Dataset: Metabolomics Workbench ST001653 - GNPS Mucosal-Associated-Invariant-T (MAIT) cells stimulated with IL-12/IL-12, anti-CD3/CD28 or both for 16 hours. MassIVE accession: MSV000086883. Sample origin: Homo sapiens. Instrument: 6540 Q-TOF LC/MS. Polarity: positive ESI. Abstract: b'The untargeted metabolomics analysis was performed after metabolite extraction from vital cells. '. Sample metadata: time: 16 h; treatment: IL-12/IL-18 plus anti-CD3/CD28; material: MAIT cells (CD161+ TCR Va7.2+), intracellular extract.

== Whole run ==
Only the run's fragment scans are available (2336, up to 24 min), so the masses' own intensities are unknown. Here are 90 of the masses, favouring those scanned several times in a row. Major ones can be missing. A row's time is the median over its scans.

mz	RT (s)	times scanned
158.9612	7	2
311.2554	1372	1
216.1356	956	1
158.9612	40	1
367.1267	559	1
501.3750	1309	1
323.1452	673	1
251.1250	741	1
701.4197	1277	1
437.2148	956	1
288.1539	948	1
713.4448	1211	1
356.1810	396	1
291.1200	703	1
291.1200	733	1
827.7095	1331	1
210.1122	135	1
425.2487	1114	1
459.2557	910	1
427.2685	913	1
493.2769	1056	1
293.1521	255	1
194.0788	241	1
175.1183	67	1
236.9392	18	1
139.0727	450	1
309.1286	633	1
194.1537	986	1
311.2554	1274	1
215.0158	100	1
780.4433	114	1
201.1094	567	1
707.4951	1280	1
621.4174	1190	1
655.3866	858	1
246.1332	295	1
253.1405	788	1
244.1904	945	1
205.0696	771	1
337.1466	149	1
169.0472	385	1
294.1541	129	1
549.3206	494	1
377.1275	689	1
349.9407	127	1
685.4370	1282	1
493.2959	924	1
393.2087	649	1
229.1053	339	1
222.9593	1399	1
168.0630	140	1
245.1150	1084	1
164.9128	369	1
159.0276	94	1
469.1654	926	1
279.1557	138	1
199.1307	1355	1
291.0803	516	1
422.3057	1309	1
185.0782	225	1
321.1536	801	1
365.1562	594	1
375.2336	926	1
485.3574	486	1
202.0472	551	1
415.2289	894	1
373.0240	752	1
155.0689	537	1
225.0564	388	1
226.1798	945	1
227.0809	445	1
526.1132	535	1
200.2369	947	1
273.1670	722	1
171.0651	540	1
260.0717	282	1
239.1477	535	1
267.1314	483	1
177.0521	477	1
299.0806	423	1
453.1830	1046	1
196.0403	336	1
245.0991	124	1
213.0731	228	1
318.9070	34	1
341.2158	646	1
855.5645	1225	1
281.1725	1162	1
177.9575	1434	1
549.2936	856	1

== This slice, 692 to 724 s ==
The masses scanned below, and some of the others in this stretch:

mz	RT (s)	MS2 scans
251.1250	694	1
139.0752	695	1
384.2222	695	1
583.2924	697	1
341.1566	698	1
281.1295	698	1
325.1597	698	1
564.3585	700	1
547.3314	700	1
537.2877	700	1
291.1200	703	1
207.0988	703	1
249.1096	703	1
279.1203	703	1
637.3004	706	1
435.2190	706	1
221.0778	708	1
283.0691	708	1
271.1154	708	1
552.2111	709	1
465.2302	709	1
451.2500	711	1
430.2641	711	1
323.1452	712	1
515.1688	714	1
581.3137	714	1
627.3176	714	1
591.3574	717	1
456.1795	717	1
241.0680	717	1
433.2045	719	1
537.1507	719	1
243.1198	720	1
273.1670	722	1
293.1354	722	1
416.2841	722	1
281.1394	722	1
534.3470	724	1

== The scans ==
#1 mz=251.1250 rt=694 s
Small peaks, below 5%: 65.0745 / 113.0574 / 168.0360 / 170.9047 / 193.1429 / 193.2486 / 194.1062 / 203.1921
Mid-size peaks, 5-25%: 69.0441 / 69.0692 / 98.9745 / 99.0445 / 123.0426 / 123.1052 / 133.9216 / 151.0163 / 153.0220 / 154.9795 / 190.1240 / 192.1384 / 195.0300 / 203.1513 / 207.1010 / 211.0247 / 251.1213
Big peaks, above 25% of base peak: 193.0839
Tentative composition C12H20NaO4+. (p = 0.83).
Annotated peaks:
- 69.0692 = C5H9+
- 99.0445 = C5H7O2+
- 123.0426 = C5H8NaO2+
- 193.0839 = C9H14NaO3+

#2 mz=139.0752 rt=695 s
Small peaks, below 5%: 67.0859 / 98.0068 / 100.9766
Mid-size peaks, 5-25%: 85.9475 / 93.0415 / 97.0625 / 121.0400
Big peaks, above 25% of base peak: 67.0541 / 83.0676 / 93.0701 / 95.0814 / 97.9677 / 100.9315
C8H11O2+; most likely C8H10O2 as [M+H]+. No structure assigned. Much of the strong signal is not assigned to this ion.

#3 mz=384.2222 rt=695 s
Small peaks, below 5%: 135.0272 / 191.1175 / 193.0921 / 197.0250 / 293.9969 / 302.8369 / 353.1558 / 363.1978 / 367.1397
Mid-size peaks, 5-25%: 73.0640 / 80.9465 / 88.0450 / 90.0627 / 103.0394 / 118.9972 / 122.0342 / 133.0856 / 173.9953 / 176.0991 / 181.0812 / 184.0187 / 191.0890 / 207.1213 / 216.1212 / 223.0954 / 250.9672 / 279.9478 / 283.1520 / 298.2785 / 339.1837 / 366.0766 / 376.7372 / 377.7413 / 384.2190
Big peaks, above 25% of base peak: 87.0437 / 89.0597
Tentative composition C16H34NO9+. (p = 0.58).
Annotated peaks:
- 73.0640 = C4H9O+
- 87.0437 = C4H7O2+
- 89.0597 = C4H9O2+
- 103.0394 = C4H7O3+
- 118.9972 = C3H3O5+
- 133.0856 = C6H13O3+
- 384.2190 = precursor

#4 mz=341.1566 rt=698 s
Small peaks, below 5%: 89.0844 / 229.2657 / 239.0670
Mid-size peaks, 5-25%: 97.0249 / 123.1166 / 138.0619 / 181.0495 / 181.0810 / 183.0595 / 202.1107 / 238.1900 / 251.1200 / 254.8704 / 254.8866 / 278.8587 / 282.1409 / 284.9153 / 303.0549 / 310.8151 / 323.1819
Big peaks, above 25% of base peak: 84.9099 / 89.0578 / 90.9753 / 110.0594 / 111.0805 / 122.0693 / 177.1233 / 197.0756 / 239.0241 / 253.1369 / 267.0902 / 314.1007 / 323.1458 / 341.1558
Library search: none. Formula: undetermined. Losses from the precursor: H2O to 323.1458. Small ions: 123.1166 C9H15+.

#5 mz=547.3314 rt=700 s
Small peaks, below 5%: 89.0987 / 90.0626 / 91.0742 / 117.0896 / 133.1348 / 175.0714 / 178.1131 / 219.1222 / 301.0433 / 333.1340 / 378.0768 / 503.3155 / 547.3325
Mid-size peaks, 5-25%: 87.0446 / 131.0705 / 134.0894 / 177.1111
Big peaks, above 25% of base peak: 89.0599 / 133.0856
Likely dodecaethylene glycol, OCCOCCOCCOCCOCCOCCOCCOCCOCCOCCOCCOCCO (C24H50O13, [M+H]+). (p = 0.82). Class: Organooxygen compounds.
Annotated peaks:
- 87.0446 = C4H7O2+
- 89.0599 = C4H9O2+ (*CCOCCO)
- 131.0705 = C6H11O3+
- 133.0856 = C6H13O3+ (*CCOCCOCCO)
- 177.1111 = C8H17O4+ (*CCOCCOCCOCCO)
- 547.3325 = precursor
Chance of each structure for C24H50O13 [M+H]+:
- dodecaethylene glycol, OCCOCCOCCOCCOCCOCCOCCOCCOCCOCCOCCOCCO, p=82%
- other, p=18%

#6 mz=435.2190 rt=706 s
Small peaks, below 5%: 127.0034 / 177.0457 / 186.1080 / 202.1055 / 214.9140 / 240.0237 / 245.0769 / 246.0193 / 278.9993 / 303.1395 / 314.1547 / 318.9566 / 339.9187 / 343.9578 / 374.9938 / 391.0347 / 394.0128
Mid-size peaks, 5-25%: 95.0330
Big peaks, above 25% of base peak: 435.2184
Tentative composition C18H36NaO10+. Another ion of the same compound would help confirm this.

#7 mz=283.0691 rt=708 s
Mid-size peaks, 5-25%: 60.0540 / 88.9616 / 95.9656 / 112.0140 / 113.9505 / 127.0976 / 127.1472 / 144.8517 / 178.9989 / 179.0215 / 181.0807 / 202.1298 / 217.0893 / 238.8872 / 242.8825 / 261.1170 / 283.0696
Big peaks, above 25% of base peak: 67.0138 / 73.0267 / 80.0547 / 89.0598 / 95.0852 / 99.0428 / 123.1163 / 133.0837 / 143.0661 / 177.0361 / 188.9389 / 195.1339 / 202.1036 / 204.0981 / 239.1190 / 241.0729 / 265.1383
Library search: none. Formula: undetermined. Small ions: 127.0976 C5H11N4+, 89.0598 C4H9O2+. Possible markers: 89.0598 (polyethylene glycol unit).

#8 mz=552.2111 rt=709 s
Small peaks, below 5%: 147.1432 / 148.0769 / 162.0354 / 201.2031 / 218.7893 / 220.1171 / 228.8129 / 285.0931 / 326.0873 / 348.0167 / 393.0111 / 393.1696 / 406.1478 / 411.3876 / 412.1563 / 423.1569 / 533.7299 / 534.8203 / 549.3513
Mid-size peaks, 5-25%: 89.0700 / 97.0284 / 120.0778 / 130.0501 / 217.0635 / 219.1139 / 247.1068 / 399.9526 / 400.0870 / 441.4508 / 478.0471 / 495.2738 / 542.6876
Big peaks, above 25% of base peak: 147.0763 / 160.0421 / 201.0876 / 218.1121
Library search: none. Formula: undetermined. Small ions: 147.0763 C5H11N2O3+, 130.0501 C5H8NO3+, 89.0700 C3H9N2O+.

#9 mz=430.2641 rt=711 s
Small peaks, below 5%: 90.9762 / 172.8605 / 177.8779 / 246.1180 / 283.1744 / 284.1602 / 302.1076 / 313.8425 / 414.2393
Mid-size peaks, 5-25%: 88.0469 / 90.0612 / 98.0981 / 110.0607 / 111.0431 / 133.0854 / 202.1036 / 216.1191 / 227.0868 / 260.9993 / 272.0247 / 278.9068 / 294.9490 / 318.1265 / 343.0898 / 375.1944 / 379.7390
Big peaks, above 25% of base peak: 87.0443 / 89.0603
C18H40NO10+; most likely C18H36O10 as [M+NH4]+. No structure assigned. This scan alone may not settle the call. (p = 0.89).
Annotated peaks:
- 87.0443 = C4H7O2+
- 89.0603 = C4H9O2+
- 111.0431 = C6H7O2+
- 133.0854 = C6H13O3+
Chance of each structure for C18H36O10 [M+NH4]+:
- CC(=O)OCCOCCOCCOCCOCCOCCOCCOCCO (in silico), p=15%
- OCCOCCOCCOC=COCCOCCOCCOCCOCCO, p=3%
- other, p=82%

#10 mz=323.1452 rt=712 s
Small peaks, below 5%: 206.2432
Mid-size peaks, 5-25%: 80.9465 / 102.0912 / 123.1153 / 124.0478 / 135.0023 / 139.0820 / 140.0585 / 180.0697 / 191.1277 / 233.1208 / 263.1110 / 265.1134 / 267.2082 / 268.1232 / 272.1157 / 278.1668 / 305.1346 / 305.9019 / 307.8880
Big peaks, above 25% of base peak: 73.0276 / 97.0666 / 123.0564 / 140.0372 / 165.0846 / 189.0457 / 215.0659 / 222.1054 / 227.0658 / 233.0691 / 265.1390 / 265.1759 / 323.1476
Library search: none. Formula: undetermined. Losses from the precursor: H2O to 305.1346. Small ions: 73.0276 C3H5O2+.

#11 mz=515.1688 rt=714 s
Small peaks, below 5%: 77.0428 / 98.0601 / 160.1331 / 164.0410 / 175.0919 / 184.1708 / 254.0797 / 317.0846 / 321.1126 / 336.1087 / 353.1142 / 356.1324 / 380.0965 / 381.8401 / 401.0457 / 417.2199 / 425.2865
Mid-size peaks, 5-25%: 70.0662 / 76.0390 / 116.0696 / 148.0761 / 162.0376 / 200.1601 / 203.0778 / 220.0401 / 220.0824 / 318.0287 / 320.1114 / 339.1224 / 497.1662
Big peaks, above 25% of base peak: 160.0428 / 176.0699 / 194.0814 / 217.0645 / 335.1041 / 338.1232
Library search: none. Formula candidates: C22H31N2O10S+ 0.11. Losses from the precursor: C6H12O6 to 335.1041. Small ions: 116.0696 C5H10NO2+, 76.0390 C2H6NO2+.

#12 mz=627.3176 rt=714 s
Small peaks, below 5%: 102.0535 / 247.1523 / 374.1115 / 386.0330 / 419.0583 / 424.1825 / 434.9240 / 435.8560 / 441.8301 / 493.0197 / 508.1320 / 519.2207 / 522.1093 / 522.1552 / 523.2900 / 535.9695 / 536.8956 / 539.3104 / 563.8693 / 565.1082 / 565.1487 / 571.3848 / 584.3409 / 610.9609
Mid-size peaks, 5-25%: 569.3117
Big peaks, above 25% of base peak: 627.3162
Tentative composition C36H43N4O6+.

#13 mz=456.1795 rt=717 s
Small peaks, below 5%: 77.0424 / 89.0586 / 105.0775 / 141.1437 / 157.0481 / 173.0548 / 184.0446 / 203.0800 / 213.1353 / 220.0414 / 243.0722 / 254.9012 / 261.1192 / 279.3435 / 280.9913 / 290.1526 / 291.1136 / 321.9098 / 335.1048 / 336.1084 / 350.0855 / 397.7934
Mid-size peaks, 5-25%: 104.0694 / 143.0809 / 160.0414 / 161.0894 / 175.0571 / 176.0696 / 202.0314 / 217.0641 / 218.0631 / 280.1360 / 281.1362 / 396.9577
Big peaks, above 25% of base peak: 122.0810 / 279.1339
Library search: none. Formula: undetermined. Small ions: 143.0809 C6H11N2O2+, 122.0810 C4H12NO3+.

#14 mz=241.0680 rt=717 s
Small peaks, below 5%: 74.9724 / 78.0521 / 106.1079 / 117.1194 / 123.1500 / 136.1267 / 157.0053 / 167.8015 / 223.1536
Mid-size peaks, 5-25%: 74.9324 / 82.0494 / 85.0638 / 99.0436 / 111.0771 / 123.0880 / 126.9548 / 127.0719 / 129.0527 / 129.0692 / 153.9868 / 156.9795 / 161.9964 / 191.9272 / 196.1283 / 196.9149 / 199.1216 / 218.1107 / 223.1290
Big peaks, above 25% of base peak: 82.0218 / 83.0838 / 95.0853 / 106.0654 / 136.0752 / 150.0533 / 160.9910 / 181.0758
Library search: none. Formula: undetermined. Small ions: 129.0692 C10H9+, 106.0654 C7H8N+.

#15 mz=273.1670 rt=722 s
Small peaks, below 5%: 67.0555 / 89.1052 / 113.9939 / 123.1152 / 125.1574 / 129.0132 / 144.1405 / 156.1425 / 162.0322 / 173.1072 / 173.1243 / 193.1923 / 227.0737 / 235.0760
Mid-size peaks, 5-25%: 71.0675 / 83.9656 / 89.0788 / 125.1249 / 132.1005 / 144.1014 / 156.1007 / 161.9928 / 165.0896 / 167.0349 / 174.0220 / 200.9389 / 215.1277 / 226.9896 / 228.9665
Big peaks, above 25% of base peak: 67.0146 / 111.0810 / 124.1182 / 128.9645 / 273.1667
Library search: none. Formula: undetermined.

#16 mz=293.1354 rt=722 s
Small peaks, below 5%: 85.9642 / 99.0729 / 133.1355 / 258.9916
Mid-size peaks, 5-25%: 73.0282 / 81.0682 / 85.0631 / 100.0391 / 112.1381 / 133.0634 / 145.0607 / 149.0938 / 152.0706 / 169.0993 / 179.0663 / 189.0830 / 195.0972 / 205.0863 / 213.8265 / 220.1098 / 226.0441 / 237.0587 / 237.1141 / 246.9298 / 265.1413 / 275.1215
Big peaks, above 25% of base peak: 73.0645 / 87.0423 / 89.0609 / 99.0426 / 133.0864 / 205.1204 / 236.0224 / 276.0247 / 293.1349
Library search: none. Formula: undetermined. Losses from the precursor: CO to 265.1413. Small ions: 145.0607 C5H9N2O3+, 133.0864 C6H13O3+, 100.0391 C4H6NO2+, 73.0282 C3H5O2+. Possible markers: 133.0864 (polyethylene glycol unit).

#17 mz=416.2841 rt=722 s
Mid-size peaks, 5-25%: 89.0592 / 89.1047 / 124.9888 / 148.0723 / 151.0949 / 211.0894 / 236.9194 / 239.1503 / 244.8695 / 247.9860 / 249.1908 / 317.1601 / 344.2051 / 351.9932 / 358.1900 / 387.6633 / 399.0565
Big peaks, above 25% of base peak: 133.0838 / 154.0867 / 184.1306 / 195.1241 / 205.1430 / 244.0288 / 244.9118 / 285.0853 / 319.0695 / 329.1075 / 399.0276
Tentative composition C18H42NO9+. This scan alone may not settle the call. Much of the strong signal is not assigned to this ion.

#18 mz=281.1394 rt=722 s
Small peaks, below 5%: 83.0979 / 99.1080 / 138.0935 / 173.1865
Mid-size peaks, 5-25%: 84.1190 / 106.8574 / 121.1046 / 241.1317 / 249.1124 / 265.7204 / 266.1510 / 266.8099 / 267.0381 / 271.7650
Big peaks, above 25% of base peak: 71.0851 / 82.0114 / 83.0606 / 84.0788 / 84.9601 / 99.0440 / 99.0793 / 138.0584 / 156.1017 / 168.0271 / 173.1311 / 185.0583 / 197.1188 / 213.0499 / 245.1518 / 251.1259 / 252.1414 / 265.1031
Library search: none. Formula: undetermined. Losses from the precursor: CH4O to 249.1124. Small ions: 83.0606 C4H7N2+, 71.0851 C5H11+.

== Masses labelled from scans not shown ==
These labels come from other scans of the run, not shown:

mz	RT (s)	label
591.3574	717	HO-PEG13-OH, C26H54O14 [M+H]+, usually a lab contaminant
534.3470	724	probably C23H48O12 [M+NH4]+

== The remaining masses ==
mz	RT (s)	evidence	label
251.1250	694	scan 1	tentatively C12H20NaO4+
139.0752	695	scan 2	probably C8H10O2 [M+H]+ (the spectrum may be mixed)
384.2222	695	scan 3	tentatively C16H34NO9+
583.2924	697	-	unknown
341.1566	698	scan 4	unknown
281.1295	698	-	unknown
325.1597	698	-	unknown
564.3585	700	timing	probably [M+NH4]+ of the molecule that gives 547.3314 (likely dodecaethylene glycol), usually a lab contaminant
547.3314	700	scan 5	likely dodecaethylene glycol, C24H50O13 [M+H]+, usually a lab contaminant
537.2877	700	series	probably a PEG-type polymer or detergent, one of a series with steps of C2H4O
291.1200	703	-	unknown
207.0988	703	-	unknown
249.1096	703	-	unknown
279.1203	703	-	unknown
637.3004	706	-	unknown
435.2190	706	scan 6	tentatively C18H36NaO10+, in a PEG-type series, so probably a contaminant
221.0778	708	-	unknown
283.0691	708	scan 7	unknown
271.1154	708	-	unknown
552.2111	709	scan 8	unknown
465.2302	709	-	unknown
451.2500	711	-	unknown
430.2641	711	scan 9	probably C18H36O10 [M+NH4]+
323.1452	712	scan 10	unknown
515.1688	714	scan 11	unknown
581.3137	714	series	probably a PEG-type polymer or detergent, one of a series with steps of C2H4O
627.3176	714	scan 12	tentatively C36H43N4O6+
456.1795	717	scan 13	unknown
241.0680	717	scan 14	unknown
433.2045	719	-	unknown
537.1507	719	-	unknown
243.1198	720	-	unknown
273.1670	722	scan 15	unknown
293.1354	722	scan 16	unknown
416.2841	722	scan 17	tentatively C18H42NO9+ (the spectrum may be mixed)
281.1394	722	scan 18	unknown

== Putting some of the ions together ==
- At 700 s, 2 masses probably come from one molecule, likely dodecaethylene glycol (C24H50O13), usually a lab contaminant: 547.3314 [M+H]+ and 564.3585 [M+NH4]+.